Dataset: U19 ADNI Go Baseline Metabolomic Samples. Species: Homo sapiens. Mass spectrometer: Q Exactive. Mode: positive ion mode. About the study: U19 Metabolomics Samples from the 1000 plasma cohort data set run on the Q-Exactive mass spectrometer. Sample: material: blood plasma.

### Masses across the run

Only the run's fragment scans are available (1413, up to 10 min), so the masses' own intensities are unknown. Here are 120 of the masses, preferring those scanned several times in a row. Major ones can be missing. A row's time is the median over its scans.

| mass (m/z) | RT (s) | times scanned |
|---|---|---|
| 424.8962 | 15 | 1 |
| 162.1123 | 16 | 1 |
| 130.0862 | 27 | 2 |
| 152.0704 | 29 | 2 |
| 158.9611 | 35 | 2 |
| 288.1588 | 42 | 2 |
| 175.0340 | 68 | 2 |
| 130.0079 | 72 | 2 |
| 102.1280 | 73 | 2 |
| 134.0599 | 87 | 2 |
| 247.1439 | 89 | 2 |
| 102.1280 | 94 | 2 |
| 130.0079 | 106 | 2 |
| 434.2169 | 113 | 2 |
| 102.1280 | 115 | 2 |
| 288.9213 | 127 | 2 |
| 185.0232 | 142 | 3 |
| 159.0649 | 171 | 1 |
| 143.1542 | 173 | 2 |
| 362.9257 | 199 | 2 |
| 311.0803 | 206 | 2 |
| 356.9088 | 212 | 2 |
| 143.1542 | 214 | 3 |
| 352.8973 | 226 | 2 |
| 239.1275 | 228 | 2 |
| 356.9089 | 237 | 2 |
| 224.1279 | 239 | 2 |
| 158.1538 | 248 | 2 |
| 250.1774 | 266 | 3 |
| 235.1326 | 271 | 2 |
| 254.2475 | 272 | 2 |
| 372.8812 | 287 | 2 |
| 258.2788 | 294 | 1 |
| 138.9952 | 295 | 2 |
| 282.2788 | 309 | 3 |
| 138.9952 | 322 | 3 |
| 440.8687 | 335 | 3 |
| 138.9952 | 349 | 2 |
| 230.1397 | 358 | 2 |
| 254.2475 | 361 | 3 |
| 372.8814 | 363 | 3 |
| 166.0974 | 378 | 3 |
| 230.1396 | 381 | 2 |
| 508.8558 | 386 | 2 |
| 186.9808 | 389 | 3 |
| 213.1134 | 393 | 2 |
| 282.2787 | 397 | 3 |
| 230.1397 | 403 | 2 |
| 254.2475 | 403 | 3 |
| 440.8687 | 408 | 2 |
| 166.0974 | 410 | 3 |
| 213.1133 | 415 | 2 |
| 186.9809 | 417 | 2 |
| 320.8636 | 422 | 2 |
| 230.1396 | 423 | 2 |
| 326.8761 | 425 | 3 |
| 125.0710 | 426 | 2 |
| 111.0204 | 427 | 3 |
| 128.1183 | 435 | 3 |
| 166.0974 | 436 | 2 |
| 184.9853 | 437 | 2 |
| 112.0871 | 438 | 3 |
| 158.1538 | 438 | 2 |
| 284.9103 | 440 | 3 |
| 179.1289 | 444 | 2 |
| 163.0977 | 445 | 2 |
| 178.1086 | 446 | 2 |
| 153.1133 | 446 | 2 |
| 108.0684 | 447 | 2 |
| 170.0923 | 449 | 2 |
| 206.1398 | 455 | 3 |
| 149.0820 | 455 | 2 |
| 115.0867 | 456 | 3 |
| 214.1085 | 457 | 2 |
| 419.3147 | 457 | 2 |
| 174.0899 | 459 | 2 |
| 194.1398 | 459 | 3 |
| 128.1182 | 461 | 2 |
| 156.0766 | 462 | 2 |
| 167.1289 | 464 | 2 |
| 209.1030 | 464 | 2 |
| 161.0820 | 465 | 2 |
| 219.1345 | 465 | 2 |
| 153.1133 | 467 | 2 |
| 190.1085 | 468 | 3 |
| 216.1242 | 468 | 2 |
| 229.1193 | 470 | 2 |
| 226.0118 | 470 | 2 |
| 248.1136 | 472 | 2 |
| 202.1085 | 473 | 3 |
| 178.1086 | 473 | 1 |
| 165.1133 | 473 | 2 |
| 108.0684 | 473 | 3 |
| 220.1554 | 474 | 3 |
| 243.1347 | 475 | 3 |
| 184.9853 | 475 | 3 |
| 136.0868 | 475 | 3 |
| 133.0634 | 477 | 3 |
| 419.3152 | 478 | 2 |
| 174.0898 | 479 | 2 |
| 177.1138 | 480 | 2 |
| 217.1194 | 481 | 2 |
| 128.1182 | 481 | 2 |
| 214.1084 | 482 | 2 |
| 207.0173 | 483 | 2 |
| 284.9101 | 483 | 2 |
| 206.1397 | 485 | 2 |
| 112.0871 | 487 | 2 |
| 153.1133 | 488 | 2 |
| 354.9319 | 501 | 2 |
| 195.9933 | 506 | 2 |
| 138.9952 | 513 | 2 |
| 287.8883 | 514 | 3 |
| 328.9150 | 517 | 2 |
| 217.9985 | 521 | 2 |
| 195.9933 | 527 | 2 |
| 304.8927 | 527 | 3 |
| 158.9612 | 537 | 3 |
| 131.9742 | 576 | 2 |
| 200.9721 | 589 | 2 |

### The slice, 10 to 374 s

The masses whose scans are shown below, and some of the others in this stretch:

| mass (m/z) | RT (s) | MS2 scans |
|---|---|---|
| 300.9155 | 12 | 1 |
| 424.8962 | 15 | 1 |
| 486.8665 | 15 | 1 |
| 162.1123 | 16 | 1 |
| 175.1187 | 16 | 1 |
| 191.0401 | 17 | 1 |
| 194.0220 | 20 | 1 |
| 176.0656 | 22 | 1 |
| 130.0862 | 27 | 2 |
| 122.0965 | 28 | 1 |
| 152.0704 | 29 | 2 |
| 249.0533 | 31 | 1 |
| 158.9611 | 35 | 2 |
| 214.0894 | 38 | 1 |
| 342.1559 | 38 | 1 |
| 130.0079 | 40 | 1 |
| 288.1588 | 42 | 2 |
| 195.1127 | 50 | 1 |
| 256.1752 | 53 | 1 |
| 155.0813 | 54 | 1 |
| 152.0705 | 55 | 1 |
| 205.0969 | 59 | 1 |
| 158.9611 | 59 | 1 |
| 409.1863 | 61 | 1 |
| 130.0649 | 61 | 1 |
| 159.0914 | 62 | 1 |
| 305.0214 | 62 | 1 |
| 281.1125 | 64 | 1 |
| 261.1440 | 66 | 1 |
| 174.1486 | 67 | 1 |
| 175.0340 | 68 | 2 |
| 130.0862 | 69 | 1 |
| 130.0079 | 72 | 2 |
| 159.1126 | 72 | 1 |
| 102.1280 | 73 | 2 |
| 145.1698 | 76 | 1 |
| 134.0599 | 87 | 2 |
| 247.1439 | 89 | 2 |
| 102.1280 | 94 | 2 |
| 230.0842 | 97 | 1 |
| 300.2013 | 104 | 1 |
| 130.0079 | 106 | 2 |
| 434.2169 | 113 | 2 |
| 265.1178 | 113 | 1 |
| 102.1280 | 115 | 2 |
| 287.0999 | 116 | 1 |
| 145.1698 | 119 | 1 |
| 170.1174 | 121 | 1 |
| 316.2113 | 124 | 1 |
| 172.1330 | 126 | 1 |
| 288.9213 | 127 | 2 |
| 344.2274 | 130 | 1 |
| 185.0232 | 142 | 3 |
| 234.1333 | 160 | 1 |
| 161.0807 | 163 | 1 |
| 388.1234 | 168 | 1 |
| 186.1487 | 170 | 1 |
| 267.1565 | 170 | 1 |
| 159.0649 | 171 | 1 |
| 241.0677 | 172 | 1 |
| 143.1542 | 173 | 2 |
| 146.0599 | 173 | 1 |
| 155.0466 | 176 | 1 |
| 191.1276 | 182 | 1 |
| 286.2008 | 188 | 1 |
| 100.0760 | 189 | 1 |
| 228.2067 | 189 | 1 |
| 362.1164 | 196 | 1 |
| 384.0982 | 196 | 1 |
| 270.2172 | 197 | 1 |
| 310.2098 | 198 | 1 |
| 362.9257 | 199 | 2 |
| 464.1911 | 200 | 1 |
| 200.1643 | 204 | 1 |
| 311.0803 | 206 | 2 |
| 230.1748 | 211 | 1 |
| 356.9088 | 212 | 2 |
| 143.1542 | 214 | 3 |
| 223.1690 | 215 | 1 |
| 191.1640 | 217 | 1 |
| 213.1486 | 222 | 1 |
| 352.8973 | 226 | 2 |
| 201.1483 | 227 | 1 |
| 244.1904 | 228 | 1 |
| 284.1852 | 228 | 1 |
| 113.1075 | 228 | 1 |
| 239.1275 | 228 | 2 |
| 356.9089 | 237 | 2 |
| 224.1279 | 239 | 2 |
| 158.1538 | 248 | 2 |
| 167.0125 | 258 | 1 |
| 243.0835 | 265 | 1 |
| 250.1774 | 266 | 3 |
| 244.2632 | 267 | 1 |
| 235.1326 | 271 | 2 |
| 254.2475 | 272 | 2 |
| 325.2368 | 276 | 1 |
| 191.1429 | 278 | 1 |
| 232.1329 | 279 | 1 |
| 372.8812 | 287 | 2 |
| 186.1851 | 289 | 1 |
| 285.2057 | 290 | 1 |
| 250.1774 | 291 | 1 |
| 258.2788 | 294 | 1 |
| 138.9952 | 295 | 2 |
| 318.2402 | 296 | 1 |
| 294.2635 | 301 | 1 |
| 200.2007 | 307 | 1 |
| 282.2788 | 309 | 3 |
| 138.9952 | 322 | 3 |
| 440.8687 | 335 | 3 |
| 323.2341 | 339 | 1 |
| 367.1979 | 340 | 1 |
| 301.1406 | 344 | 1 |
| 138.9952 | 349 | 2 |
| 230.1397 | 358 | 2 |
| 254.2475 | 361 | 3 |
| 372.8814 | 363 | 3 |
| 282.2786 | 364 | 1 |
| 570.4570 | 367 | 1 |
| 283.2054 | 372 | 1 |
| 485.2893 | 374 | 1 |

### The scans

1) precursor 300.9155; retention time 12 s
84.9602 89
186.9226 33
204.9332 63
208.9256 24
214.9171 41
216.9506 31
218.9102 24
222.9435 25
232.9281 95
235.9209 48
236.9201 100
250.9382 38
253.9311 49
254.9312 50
Likely inorganic or metal-containing ion. Confidence 0.80.

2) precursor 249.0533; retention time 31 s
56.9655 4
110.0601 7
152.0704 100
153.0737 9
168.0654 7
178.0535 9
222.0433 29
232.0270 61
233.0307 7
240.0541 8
Best structure, with high confidence: Paracetamol sulfate, CC(=O)Nc1ccc(OS(=O)(=O)O)cc1 (C8H9NO5S, [M+NH4]+). Confidence 0.92. Class: Organic sulfuric acids and derivatives.
Peak assignments: 110.0601 C6H8NO+; 152.0704 C8H10NO2+; 168.0654 C8H10NO3+; 178.0535 C6H12NO3S+; 222.0433 C7H12NO5S+; 232.0270 C8H10NO5S+
Possible structures for C8H9NO5S [M+NH4]+ (probability): Paracetamol sulfate, CC(=O)Nc1ccc(OS(=O)(=O)O)cc1 0.92; other 0.08

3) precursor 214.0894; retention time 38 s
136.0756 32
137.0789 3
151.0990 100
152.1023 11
Likely formula C10H15NO2S ([M+H]+, ion C10H16NO2S+). Confidence 0.97. Class: Pyridines and derivatives.
Peak assignments: 136.0756 C8H10NO+; 151.0990 C9H13NO+•
Possible structures for C10H15NO2S [M+H]+ (probability): 4-methoxy-3,5-dimethyl-2-(methylsulfinylmethyl)pyridine, COc1c(C)cnc(CS(C)=O)c1C 0.15; other 0.85

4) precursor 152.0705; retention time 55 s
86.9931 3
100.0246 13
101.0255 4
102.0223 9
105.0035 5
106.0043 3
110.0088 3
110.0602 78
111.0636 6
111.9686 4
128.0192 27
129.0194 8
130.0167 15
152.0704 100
Best structure, with high confidence: Acetaminophen, CC(=O)Nc1ccc(O)cc1 (C8H9NO2, [M+H]+). Confidence 0.93. Class: Phenols.
Peak assignments: 110.0602 C6H8NO+; 152.0704 C8H10NO2+ precursor
Possible structures for C8H9NO2 [M+H]+ (probability): Acetaminophen, CC(=O)Nc1ccc(O)cc1 0.93; other 0.07

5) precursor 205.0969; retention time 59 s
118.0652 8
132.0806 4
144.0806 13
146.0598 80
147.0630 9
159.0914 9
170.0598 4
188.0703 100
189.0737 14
Neutral formula C11H12N2O2 ([M+H]+); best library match Tryptophan, SMILES c1(CC(N)C(=O)O)c[nH]c2ccccc12. Ambiguous: O=C(O)CNCc1c[nH]c2ccccc12 fits too.
Peak assignments: 118.0652 C8H8N+; 132.0806 C9H10N+; 144.0806 C10H10N+; 146.0598 C9H8NO+; 159.0914 C10H11N2+; 170.0598 C11H8NO+; 188.0703 C11H10NO2+

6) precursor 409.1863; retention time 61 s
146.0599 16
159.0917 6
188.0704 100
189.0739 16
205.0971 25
Appears at about the same time as scan 5, and the two masses fit one molecule, C11H12N2O2, as [M+H]+ there and [2M+H]+ here. So this ion is probably C22H25N4O4+.
Peak assignments: 146.0599 C9H8NO+; 159.0917 C10H11N2+; 188.0704 C11H10NO2+; 205.0971 C11H13N2O2+

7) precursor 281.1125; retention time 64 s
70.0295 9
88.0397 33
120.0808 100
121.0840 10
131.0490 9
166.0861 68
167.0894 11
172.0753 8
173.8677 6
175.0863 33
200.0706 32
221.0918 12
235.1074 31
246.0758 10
Neutral formula C13H16N2O5 ([M+H]+); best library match Asp-Phe, SMILES NC(CC(=O)O)C(O)=NC(Cc1ccccc1)C(=O)O.
Peak assignments: 70.0295 C3H4NO+; 88.0397 C3H6NO2+; 120.0808 C8H10N+ phenylalanine immonium; 131.0490 C9H7O+; 166.0861 C9H12NO2+; 172.0753 C11H10NO+; 175.0863 C10H11N2O+; 200.0706 C12H10NO2+; 221.0918 C11H13N2O3+; 235.1074 C12H15N2O3+; 246.0758 C13H12NO4+

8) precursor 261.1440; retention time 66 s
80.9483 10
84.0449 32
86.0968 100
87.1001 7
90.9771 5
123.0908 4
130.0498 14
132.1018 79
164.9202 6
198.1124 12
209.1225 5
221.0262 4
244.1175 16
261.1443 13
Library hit: gamma-Glutamylleucine; C11H20N2O5; [M+H]+; CC(C)CC(N=C(O)CCC(N)C(=O)O)C(=O)O. Isomers are not excluded.
Peak assignments: 84.0449 C4H6NO+; 86.0968 C5H12N+; 130.0498 C5H8NO3+; 132.1018 C6H14NO2+; 198.1124 C10H16NO3+; 244.1175 C11H18NO5+; 261.1443 C11H21N2O5+ precursor

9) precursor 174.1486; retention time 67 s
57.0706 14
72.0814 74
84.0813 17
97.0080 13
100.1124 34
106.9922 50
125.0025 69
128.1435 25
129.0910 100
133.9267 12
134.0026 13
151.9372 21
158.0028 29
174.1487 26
Likely formula C9H19NO2 ([M+H]+, ion C9H20NO2+). Confidence 0.95.
Peak assignments: 57.0706 C4H9+; 72.0814 C4H10N+; 84.0813 C5H10N+; 100.1124 C6H14N+; 128.1435 C8H18N+; 129.0910 C7H13O2+; 174.1487 C9H20NO2+ precursor

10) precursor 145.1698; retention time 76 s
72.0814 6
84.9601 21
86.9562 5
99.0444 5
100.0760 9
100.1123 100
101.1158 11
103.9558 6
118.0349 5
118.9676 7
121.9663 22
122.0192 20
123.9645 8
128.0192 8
Likely formula C8H20N2 ([M+H]+, ion C8H21N2+). Confidence 0.91.
Peak assignments: 72.0814 C4H10N+; 100.1123 C6H14N+

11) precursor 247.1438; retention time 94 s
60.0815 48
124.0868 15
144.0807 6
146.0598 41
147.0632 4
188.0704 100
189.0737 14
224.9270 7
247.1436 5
Putatively Hypaphorine (C14H18N2O2, [M+H]+): C[N+](C)(C)C(Cc1c[nH]c2ccccc12)C(=O)[O-].
Peak assignments: 60.0815 C3H10N+ protonated trimethylamine; 144.0807 C10H10N+; 146.0598 C9H8NO+; 188.0704 C11H10NO2+; 247.1436 C14H19N2O2+ precursor

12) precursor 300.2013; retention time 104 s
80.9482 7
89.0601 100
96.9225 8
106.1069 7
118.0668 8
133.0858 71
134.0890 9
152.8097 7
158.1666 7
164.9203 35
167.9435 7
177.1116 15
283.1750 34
Best structure, with high confidence: Hexaethylene glycol, OCCOCCOCCOCCOCCOCCO (C12H26O7, [M+NH4]+). Confidence 0.96. Class: Organooxygen compounds.
Peak assignments: 89.0601 C4H9O2+; 133.0858 C6H13O3+; 283.1750 C12H27O7+
Possible structures for C12H26O7 [M+NH4]+ (probability): Hexaethylene glycol, OCCOCCOCCOCCOCCOCCO 0.96; other 0.04

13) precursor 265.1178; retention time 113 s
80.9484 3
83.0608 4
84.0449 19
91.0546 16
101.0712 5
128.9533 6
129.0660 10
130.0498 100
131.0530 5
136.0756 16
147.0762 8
Putatively Phenylacetylglutamine (C13H16N2O4, [M+H]+): NC(=O)CCC(NC(=O)Cc1ccccc1)C(=O)O. (Carboxylic acids and derivatives).
Peak assignments: 83.0608 C4H7N2+; 84.0449 C4H6NO+; 91.0546 C7H7+ benzyl/tropylium; 101.0712 C4H9N2O+; 129.0660 C5H9N2O2+; 130.0498 C5H8NO3+; 136.0756 C8H10NO+; 147.0762 C5H11N2O3+

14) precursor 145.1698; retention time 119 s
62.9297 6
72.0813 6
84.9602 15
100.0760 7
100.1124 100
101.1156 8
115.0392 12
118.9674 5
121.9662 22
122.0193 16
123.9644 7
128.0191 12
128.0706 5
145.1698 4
Likely formula C8H20N2 ([M+H]+, ion C8H21N2+). Confidence 0.91. Class: Organonitrogen compounds.
Peak assignments: 72.0813 C4H10N+; 100.1124 C6H14N+; 145.1698 C8H21N2+ precursor

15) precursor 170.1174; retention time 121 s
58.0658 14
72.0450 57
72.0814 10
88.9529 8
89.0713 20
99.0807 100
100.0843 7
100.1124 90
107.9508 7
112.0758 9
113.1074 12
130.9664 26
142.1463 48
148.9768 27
Likely formula C9H15NO2 ([M+H]+, ion C9H16NO2+). Confidence 0.93.
Peak assignments: 58.0658 C3H8N+; 72.0450 C3H6NO+; 72.0814 C4H10N+; 99.0807 C6H11O+; 100.1124 C6H14N+; 112.0758 C6H10NO+
Possible structures for C9H15NO2 [M+H]+ (probability): Diacetone acrylamide, C=CC(=O)NC(C)(C)CC(C)=O 0.24; N-prop-2-enoylhexanamide, C=CC(=O)NC(=O)CCCCC 0.05; other 0.71

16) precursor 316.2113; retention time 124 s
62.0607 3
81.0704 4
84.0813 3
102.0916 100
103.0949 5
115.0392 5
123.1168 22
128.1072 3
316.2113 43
Likely formula C16H29NO5 ([M+H]+, ion C16H30NO5+). Confidence 0.90. Class: Fatty Acyls.
Peak assignments: 81.0704 C6H9+; 102.0916 C5H12NO+; 115.0392 C5H7O3+; 123.1168 C9H15+; 316.2113 C16H30NO5+ precursor
Possible structures for C16H29NO5 [M+H]+ (probability): COC(=O)CCC(=O)OCCN1C(C)(C)CC(O)CC1(C)C 0.11; CC1(C)CC(OC(=O)CCCC(=O)O)CC(C)(C)N1CCO (in silico) 0.03; COC(=O)CCC(=O)OC1CC(C)(C)N(CCO)C(C)(C)C1 (in silico) 0.03; other 0.83

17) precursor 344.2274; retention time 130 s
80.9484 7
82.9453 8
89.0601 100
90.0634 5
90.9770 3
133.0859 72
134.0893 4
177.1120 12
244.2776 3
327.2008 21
Best structure, with high confidence: heptaethylene glycol, OCCOCCOCCOCCOCCOCCOCCO (C14H30O8, [M+NH4]+). Confidence 0.95.
Peak assignments: 89.0601 C4H9O2+; 133.0859 C6H13O3+; 177.1120 C8H17O4+; 327.2008 C14H31O8+
Possible structures for C14H30O8 [M+NH4]+ (probability): heptaethylene glycol, OCCOCCOCCOCCOCCOCCOCCO 0.95; other 0.05

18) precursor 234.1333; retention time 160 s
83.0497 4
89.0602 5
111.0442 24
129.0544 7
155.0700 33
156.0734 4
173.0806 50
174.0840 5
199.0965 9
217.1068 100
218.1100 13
Ion formula C10H20NO5+; adduct and structure open. Confidence 1.00.
Peak assignments: 89.0602 C4H9O2+; 111.0442 C6H7O2+; 129.0544 C6H9O3+; 155.0700 C8H11O3+; 173.0806 C8H13O4+; 199.0965 C10H15O4+; 217.1068 C10H17O5+

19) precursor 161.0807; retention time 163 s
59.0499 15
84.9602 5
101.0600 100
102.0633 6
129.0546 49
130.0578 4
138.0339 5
Likely formula C7H12O4 ([M+H]+, ion C7H13O4+). Confidence 1.00.
Peak assignments: 59.0499 C3H7O+; 101.0600 C5H9O2+; 129.0546 C6H9O3+
Possible structures for C7H12O4 [M+H]+ (probability): Dimethyl glutarate, COC(=O)CCCC(=O)OC 0.37; Methyl hexanedioate, COC(=O)CCCCC(=O)O 0.04; dimethyl 2-methylbutanedioate, COC(=O)CC(C)C(=O)OC 0.03; other 0.56

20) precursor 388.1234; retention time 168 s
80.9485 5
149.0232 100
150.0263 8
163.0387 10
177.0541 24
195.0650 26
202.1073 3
Tentatively CCOC(=O)c1ccccc1C(=O)OC1OC(C(=O)O)C(O)C(O)C1O or a related isomer (C16H18O10, [M+NH4]+). Confidence 0.68. Class: Organooxygen compounds.
Peak assignments: 149.0232 C8H5O3+; 163.0387 C9H7O3+; 177.0541 C10H9O3+; 195.0650 C10H11O4+

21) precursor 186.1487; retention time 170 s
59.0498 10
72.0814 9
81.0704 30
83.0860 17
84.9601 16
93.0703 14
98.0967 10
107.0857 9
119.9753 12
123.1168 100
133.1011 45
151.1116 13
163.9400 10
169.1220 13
Likely formula C10H16O2 ([M+NH4]+, ion C10H20NO2+). Confidence 0.96.
Peak assignments: 59.0498 C3H7O+; 81.0704 C6H9+; 83.0860 C6H11+; 93.0703 C7H9+; 107.0857 C8H11+; 123.1168 C9H15+; 133.1011 C10H13+; 151.1116 C10H15O+; 169.1220 C10H17O2+
Possible structures for C10H16O2 [M+NH4]+ (probability): 3,6-dimethyl-octahydro-1-benzofuran-2-one, CC1CCC2C(C1)OC(=O)C2C 0.11; CC1COC(=O)C2C(C)CCC12 0.07; Iridodial, CC(C=O)C1CCC(C)C1C=O 0.06; other 0.76

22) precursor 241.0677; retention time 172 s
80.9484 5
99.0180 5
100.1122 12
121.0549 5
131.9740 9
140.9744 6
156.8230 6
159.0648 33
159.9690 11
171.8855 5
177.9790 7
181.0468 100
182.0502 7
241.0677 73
Tentatively triacetin, CC(=O)OCC(COC(C)=O)OC(C)=O or a related isomer (C9H14O6, [M+Na]+). Confidence 0.60.
Peak assignments: 159.0648 C7H11O4+; 181.0468 C7H10NaO4+; 241.0677 C9H14NaO6+ precursor
Possible structures for C9H14O6 [M+Na]+ (probability): triacetin, CC(=O)OCC(COC(C)=O)OC(C)=O 0.39; dimethyl 3-acetyloxypentanedioate, COC(=O)CC(CC(=O)OC)OC(C)=O 0.05; other 0.56

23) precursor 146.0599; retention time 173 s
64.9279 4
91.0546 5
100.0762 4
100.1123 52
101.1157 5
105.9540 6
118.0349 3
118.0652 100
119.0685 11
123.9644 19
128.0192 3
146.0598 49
Ion formula C9H8NO+; adduct and structure open. Confidence 1.00. Class: Indoles and derivatives.
Peak assignments: 91.0546 C7H7+; 118.0652 C8H8N+; 146.0598 C9H8NO+ precursor

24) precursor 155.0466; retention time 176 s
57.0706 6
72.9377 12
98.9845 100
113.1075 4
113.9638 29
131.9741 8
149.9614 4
[M+H]+ of C4H11O4P, probably Diethyl hydrogen phosphate, CCOP(=O)(O)OCC. Confidence 0.89. Class: Organic phosphoric acids and derivatives.
Peak assignments: 57.0706 C4H9+; 98.9845 H4O4P+
Possible structures for C4H11O4P [M+H]+ (probability): Diethyl hydrogen phosphate, CCOP(=O)(O)OCC 0.89; other 0.11

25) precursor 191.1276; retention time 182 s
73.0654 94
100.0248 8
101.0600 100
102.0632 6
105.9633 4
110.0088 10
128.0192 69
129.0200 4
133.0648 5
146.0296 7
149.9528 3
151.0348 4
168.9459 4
Likely formula C9H18O4 ([M+H]+, ion C9H19O4+). Confidence 0.96.
Peak assignments: 73.0654 C4H9O+; 101.0600 C5H9O2+
Possible structures for C9H18O4 [M+H]+ (probability): 1-(1-methoxypropan-2-yloxy)propan-2-yl acetate, COCC(C)OCC(C)OC(C)=O 0.35; other 0.65

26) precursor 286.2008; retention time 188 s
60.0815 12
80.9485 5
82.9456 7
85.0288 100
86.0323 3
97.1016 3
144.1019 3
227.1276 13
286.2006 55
Lipid: CAR 8:1 (C15H27NO4, [M+H]+). Double-bond position and branching are not determined.
Peak assignments: 60.0815 C3H10N+; 85.0288 C4H5O2+; 227.1276 C12H19O4+; 286.2006 C15H28NO4+ precursor

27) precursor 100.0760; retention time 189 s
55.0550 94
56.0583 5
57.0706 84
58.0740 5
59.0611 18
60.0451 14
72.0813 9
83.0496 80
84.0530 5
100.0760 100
Ion formula C5H10NO+; adduct and structure open. Confidence 1.00.
Peak assignments: 55.0550 C4H7+; 57.0706 C4H9+; 60.0451 C2H6NO+; 72.0813 C4H10N+; 83.0496 C5H7O+; 100.0760 C5H10NO+ precursor

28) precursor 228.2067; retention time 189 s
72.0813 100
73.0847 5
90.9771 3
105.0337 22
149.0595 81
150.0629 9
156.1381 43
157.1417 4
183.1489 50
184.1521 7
Ion formula C12H26N3O+; adduct and structure open. Confidence 0.92.
Peak assignments: 72.0813 C4H10N+; 105.0337 C7H5O+; 156.1381 C9H18NO+; 183.1489 C10H19N2O+

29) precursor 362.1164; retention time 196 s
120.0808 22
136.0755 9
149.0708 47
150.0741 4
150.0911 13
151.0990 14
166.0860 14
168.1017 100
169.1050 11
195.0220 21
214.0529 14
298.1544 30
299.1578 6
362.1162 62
[M+H]+ of C17H19N3O4S. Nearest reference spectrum Omeprazole sulfone, COc1ccc2[nH]c(S(=O)(=O)Cc3ncc(C)c(OC)c3C)nc2c1; the fit is partial, so an isomer is as likely. Class: Organoheterocyclic compounds / Benzimidazoles.
Peak assignments: 120.0808 C8H10N+; 136.0755 C8H10NO+; 149.0708 C8H9N2O+; 150.0911 C9H12NO+; 151.0990 C9H13NO+•; 166.0860 C9H12NO2+; 168.1017 C9H14NO2+; 195.0220 C8H7N2O2S+; 298.1544 C17H20N3O2+; 362.1162 C17H20N3O4S+ precursor

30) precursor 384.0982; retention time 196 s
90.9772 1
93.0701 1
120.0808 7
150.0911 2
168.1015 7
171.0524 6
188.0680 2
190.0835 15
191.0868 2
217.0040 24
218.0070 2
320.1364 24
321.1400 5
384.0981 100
Comes out with scan 29, and the two masses fit one molecule, C17H19N3O4S, as [M+H]+ there and [M+Na]+ here. [M+Na]+ of C17H19N3O4S, probably Omeprazole sulfone, COc1ccc2nc(S(=O)(=O)Cc3ncc(C)c(OC)c3C)[nH]c2c1. Confidence 0.88. Class: Benzimidazoles.
Peak assignments: 93.0701 C7H9+; 120.0808 C8H10N+; 150.0911 C9H12NO+; 168.1015 C9H14NO2+; 171.0524 C8H8N2NaO+; 188.0680 C9H11NNaO2+; 190.0835 C9H13NNaO2+; 217.0040 C8H6N2NaO2S+; 320.1364 C17H19N3NaO2+; 384.0981 C17H19N3NaO4S+ precursor
Possible structures for C17H19N3O4S [M+Na]+ (probability): Omeprazole sulfone, COc1ccc2nc(S(=O)(=O)Cc3ncc(C)c(OC)c3C)[nH]c2c1 0.88; other 0.12

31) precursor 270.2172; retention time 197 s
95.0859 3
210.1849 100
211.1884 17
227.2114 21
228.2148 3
Likely formula C14H27N3O2 ([M+H]+, ion C14H28N3O2+). Confidence 0.90.
Peak assignments: 210.1849 C13H24NO+; 227.2114 C13H27N2O+

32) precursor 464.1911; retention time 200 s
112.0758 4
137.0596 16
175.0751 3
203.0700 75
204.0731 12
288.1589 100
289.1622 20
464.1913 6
Likely formula C23H29NO9 ([M+H]+, ion C23H30NO9+). Confidence 0.98. Class: Organooxygen compounds.
Peak assignments: 112.0758 C6H10NO+; 137.0596 C8H9O2+; 203.0700 C12H11O3+; 288.1589 C17H22NO3+; 464.1913 C23H30NO9+ precursor
Possible structures for C23H29NO9 [M+H]+ (probability): COc1cc(C=CC=CC(=O)N2CCCCC2)ccc1OC1OC(C(=O)O)C(O)C(O)C1O (in silico) 0.21; COc1ccc(C=CC=CC(=O)N2CCCCC2)cc1OC1OC(C(=O)O)C(O)C(O)C1O (in silico) 0.03; other 0.76

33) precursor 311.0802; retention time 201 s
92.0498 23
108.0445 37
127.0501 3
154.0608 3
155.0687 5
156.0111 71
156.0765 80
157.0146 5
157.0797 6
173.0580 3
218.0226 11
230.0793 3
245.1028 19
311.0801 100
Level 2: Sulfadimethoxine | C12H14N4O4S | [M+H]+ | COc1cc(NS(=O)(=O)c2ccc(N)cc2)nc(OC)n1 The isomer Sulfadoxine (COc1ncnc(NS(=O)(=O)c2ccc(N)cc2)c1OC) fits about as well.
Peak assignments: 92.0498 C6H6N+; 108.0445 C6H6NO+; 127.0501 C5H7N2O2+; 154.0608 C6H8N3O2+; 156.0111 C6H6NO2S+; 156.0765 C6H10N3O2+; 218.0226 C6H8N3O4S+; 245.1028 C12H13N4O2+; 311.0801 C12H15N4O4S+ precursor

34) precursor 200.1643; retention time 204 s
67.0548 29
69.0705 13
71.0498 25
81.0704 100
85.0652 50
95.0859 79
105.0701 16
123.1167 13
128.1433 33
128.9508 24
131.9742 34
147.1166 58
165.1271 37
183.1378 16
Ion formula C11H22NO2+; adduct and structure open. Confidence 0.96.
Peak assignments: 67.0548 C5H7+; 69.0705 C5H9+; 71.0498 C4H7O+; 81.0704 C6H9+; 85.0652 C5H9O+; 95.0859 C7H11+; 105.0701 C8H9+; 123.1167 C9H15+; 147.1166 C11H15+; 165.1271 C11H17O+; 183.1378 C11H19O2+

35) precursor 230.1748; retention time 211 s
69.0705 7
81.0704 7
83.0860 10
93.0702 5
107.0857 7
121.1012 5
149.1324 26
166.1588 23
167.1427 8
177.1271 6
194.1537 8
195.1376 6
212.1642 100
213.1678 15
Likely formula C12H23NO3 ([M+H]+, ion C12H24NO3+). Confidence 0.97. Class: Fatty Acyls.
Peak assignments: 69.0705 C5H9+; 81.0704 C6H9+; 83.0860 C6H11+; 93.0702 C7H9+; 107.0857 C8H11+; 121.1012 C9H13+; 149.1324 C11H17+; 166.1588 C11H20N+; 167.1427 C11H19O+; 177.1271 C12H17O+; 194.1537 C12H20NO+; 195.1376 C12H19O2+; 212.1642 C12H22NO2+
Possible structures for C12H23NO3 [M+H]+ (probability): 12-amino-12-oxododecanoic acid, NC(=O)CCCCCCCCCCC(=O)O (in silico) 0.21; other 0.79

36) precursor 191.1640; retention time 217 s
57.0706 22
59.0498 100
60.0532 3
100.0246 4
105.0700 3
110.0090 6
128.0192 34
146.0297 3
Likely formula C10H22O3 ([M+H]+, ion C10H23O3+). Confidence 0.92. Class: Organooxygen compounds.
Peak assignments: 57.0706 C4H9+; 59.0498 C3H7O+
Possible structures for C10H22O3 [M+H]+ (probability): 1-(1-butoxypropan-2-yloxy)propan-2-ol, CCCCOCC(C)OCC(C)O 0.27; 2-(2-butoxypropoxy)propan-1-ol, CCCCOC(C)COC(C)CO 0.05; 3-(3-butoxypropoxy)propan-1-ol, CCCCOCCCOCCCO (in silico) 0.03; 1-(2-butoxypropoxy)propan-2-ol, CCCCOC(C)COCC(C)O 0.03; other 0.62

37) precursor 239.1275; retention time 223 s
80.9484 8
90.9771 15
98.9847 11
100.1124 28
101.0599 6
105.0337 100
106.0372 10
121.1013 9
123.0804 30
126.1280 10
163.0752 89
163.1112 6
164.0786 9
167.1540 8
Likely formula C13H18O4 ([M+H]+, ion C13H19O4+). Confidence 0.90. Class: Benzene and substituted derivatives.
Peak assignments: 101.0599 C5H9O2+; 105.0337 C7H5O+; 121.1013 C9H13+; 123.0804 C8H11O+; 163.0752 C10H11O2+; 163.1112 C11H15O+
Possible structures for C13H18O4 [M+H]+ (probability): 1-(1-hydroxypropan-2-yloxy)propan-2-yl benzoate, CC(CO)OCC(C)OC(=O)c1ccccc1 0.04; 3-(3-hydroxypropoxy)propyl benzoate, O=C(OCCCOCCCO)c1ccccc1 0.04; 1-(2-hydroxypropoxy)propan-2-yl benzoate, CC(O)COCC(C)OC(=O)c1ccccc1 0.03; other 0.89

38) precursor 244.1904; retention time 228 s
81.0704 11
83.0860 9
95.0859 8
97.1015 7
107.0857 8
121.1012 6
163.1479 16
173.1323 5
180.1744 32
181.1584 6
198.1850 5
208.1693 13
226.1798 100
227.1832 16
Likely formula C13H25NO3 ([M+H]+, ion C13H26NO3+). Confidence 0.98.
Peak assignments: 81.0704 C6H9+; 83.0860 C6H11+; 95.0859 C7H11+; 97.1015 C7H13+; 107.0857 C8H11+; 121.1012 C9H13+; 163.1479 C12H19+; 173.1323 C13H17+; 180.1744 C12H22N+; 181.1584 C12H21O+; 198.1850 C12H24NO+; 208.1693 C13H22NO+; 226.1798 C13H24NO2+
Possible structures for C13H25NO3 [M+H]+ (probability): 13-amino-13-oxotridecanoic acid, NC(=O)CCCCCCCCCCCC(=O)O (in silico) 0.21; other 0.79

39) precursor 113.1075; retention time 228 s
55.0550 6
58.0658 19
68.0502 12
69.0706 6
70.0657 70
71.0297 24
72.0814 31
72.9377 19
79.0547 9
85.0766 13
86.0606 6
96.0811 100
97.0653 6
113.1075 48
Ion formula C6H13N2+; adduct and structure open. Confidence 1.00.
Peak assignments: 55.0550 C4H7+; 58.0658 C3H8N+; 68.0502 C4H6N+; 69.0706 C5H9+; 70.0657 C4H8N+; 72.0814 C4H10N+; 85.0766 C4H9N2+; 96.0811 C6H10N+; 113.1075 C6H13N2+ precursor

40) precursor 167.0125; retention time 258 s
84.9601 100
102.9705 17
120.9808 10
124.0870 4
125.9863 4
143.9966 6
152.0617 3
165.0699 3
Likely inorganic or metal-containing ion. Confidence 0.80.

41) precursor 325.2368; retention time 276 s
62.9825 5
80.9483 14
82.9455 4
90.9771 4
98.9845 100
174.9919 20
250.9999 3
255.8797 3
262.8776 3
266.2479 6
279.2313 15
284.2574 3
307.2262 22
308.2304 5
Losses from the precursor: H2O to 307.2262, CH2O2 to 279.2313.

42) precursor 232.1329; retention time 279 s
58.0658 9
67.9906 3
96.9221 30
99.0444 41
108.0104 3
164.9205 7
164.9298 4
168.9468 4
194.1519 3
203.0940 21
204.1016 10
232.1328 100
[M+H]+ of C14H17NO2, probably 7-Diethylamino-4-methylcoumarin, CCN(CC)c1ccc2c(C)cc(=O)oc2c1. Confidence 0.81. Class: Coumarins and derivatives.
Peak assignments: 58.0658 C3H8N+; 99.0444 C5H7O2+; 203.0940 C12H13NO2+•; 204.1016 C12H14NO2+; 232.1328 C14H18NO2+ precursor
Possible structures for C14H17NO2 [M+H]+ (probability): 7-Diethylamino-4-methylcoumarin, CCN(CC)c1ccc2c(C)cc(=O)oc2c1 0.81; other 0.19

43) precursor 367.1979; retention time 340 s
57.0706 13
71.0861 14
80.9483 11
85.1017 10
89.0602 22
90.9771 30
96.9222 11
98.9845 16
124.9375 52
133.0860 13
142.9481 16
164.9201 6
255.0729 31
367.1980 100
Fragments with one fitting formula: 133.0860 C6H13O3+, 89.0602 C4H9O2+, 85.1017 C6H13+. Commonly read as 133.0860 (polyethylene glycol unit), 89.0602 (polyethylene glycol unit), though other structures fit.

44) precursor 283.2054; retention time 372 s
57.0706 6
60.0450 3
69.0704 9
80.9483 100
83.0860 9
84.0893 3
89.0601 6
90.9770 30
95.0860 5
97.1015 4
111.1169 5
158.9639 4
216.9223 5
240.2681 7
Fragments with one fitting formula: 83.0860 C6H11+, 69.0704 C5H9+.

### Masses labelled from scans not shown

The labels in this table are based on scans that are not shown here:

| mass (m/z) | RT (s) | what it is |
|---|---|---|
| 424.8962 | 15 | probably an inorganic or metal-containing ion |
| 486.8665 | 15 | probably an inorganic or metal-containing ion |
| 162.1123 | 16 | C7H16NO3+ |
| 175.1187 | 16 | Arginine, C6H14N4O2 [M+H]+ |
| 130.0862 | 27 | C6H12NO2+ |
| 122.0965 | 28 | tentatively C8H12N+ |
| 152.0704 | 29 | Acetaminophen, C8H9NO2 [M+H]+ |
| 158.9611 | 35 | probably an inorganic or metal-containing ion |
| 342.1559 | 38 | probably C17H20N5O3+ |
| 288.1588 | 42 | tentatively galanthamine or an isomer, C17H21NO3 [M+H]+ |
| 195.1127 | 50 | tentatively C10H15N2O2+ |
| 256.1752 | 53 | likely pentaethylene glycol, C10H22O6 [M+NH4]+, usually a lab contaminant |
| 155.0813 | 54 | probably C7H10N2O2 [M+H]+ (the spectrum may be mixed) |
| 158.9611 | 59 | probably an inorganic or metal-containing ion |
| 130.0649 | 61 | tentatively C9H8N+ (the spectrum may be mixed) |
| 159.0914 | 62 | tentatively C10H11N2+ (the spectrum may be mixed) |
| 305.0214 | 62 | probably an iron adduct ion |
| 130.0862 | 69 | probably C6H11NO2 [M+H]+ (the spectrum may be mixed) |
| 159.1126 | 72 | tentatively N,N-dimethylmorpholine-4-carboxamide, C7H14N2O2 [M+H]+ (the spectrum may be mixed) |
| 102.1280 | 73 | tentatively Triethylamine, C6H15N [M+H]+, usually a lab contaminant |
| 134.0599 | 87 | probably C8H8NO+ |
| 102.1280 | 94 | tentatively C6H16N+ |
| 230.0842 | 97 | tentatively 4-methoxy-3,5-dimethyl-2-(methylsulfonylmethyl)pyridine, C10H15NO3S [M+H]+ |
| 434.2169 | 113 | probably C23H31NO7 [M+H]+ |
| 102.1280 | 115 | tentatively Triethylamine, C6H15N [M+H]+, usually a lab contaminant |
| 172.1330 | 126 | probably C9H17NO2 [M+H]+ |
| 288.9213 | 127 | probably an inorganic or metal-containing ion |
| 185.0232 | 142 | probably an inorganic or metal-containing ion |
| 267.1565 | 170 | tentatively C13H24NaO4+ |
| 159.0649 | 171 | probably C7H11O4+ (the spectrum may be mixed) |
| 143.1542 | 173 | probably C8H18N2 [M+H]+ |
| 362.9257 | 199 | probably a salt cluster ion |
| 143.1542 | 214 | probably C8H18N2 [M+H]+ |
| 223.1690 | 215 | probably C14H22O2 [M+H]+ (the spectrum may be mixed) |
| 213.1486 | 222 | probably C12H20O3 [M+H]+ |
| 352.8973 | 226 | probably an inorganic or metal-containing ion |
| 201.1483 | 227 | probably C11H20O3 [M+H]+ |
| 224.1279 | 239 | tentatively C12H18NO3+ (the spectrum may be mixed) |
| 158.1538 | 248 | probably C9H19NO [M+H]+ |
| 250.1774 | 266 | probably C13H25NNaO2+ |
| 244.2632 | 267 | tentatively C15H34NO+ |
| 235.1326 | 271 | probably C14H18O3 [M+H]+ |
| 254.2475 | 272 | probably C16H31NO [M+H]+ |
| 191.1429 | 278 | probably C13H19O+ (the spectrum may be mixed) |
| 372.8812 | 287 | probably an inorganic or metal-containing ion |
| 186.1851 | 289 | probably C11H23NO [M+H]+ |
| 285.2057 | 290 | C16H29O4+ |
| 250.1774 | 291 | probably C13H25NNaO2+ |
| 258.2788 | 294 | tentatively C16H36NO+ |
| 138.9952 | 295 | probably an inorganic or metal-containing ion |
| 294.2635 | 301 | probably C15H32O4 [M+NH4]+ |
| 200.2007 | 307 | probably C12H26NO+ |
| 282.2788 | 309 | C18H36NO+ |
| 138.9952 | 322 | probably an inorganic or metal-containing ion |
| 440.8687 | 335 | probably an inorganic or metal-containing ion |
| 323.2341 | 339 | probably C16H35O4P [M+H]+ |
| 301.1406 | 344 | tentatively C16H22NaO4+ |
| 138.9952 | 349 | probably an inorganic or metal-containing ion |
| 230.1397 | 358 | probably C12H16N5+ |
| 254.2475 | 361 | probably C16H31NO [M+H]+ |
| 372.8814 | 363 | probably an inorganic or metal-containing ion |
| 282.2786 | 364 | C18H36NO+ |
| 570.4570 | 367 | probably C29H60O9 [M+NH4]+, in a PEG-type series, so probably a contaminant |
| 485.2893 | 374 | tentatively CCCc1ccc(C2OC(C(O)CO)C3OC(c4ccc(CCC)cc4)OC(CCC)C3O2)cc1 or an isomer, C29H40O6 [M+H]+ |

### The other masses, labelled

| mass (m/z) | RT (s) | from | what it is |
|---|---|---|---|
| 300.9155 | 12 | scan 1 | probably an inorganic or metal-containing ion |
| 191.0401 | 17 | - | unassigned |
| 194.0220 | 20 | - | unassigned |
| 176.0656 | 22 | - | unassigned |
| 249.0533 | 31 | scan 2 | Paracetamol sulfate, C8H9NO5S [M+NH4]+ |
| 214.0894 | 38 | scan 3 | probably C10H15NO2S [M+H]+ |
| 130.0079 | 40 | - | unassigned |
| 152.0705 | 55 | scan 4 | Acetaminophen, C8H9NO2 [M+H]+ |
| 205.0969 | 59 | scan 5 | putatively Tryptophan or an isomer, C11H12N2O2 [M+H]+ |
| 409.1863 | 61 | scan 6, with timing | probably [2M+H]+ of the molecule that gives 205.0969 (putatively Tryptophan or an isomer) |
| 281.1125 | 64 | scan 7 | putatively Asp-Phe, C13H16N2O5 [M+H]+ |
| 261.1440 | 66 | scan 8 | putatively gamma-Glutamylleucine or an isomer, C11H20N2O5 [M+H]+ |
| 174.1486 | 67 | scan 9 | probably C9H19NO2 [M+H]+ |
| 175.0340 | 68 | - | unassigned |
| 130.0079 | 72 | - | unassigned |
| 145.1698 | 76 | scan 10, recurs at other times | probably C8H20N2 [M+H]+ (perhaps background, or a peak's tail) |
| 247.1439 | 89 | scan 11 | putatively Hypaphorine, C14H18N2O2 [M+H]+ |
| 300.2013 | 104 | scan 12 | Hexaethylene glycol, C12H26O7 [M+NH4]+, usually a lab contaminant |
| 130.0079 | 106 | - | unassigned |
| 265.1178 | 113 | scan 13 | putatively Phenylacetylglutamine, C13H16N2O4 [M+H]+ |
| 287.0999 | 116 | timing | probably [M+Na]+ of the molecule that gives 265.1178 (putatively Phenylacetylglutamine) |
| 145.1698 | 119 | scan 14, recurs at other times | probably C8H20N2 [M+H]+ (perhaps background, or a peak's tail) |
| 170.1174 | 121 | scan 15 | probably C9H15NO2 [M+H]+ |
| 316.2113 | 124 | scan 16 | probably C16H29NO5 [M+H]+ |
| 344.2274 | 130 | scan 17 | heptaethylene glycol, C14H30O8 [M+NH4]+, usually a lab contaminant |
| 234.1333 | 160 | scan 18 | C10H20NO5+ |
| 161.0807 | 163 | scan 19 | probably C7H12O4 [M+H]+ |
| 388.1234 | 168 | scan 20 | tentatively CCOC(=O)c1ccccc1C(=O)OC1OC(C(=O)O)C(O)C(O)C1O or an isomer, C16H18O10 [M+NH4]+ |
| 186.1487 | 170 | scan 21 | probably C10H16O2 [M+NH4]+ |
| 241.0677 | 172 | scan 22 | tentatively triacetin or an isomer, C9H14O6 [M+Na]+ |
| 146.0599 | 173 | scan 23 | C9H8NO+ |
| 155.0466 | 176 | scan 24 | likely Diethyl hydrogen phosphate, C4H11O4P [M+H]+, usually a lab contaminant |
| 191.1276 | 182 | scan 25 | probably C9H18O4 [M+H]+ |
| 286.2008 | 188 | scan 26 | CAR 8:1, C15H27NO4 [M+H]+ |
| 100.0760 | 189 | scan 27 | C5H10NO+ |
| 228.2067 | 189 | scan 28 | C12H26N3O+ |
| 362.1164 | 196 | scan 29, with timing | probably [M+H]+ of the molecule that gives 384.0982 (likely Omeprazole sulfone) |
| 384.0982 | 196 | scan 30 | likely Omeprazole sulfone, C17H19N3O4S [M+Na]+ |
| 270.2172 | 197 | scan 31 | probably C14H27N3O2 [M+H]+ |
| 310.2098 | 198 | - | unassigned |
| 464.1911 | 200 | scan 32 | probably C23H29NO9 [M+H]+ |
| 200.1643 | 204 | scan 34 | C11H22NO2+ |
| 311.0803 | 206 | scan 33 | putatively Sulfadimethoxine or an isomer, C12H14N4O4S [M+H]+, often an added standard |
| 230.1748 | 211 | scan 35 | probably C12H23NO3 [M+H]+ |
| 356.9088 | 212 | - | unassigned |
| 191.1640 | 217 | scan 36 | probably C10H22O3 [M+H]+ |
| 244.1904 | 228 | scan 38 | probably C13H25NO3 [M+H]+ |
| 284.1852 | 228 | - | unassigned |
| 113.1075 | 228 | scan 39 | C6H13N2+ |
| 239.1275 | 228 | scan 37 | probably C13H18O4 [M+H]+ |
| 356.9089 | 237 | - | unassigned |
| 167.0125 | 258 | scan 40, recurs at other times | probably an inorganic or metal-containing ion (perhaps background, or a peak's tail) |
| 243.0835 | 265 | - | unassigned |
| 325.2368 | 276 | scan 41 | unassigned |
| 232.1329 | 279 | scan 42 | likely 7-Diethylamino-4-methylcoumarin, C14H17NO2 [M+H]+, usually a lab contaminant |
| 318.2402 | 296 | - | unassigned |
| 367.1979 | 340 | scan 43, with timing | probably [M+2Na-H]+ of the molecule that gives 323.2341 (C16H35O4P) |
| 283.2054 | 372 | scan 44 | unassigned |

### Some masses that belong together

- At 59 s, 2 masses probably come from one molecule, putatively Tryptophan or an isomer (C11H12N2O2): 205.0969 [M+H]+ and 409.1863 [2M+H]+.
- At 113 s, 2 masses probably come from one molecule, putatively Phenylacetylglutamine (C13H16N2O4): 265.1178 [M+H]+ and 287.0999 [M+Na]+.
- At 196 s, 2 masses probably come from one molecule, likely Omeprazole sulfone (C17H19N3O4S): 384.0982 [M+Na]+ and 362.1164 [M+H]+.
- At 339 s, 2 masses probably come from one molecule, C16H35O4P: 323.2341 [M+H]+ and 367.1979 [M+2Na-H]+.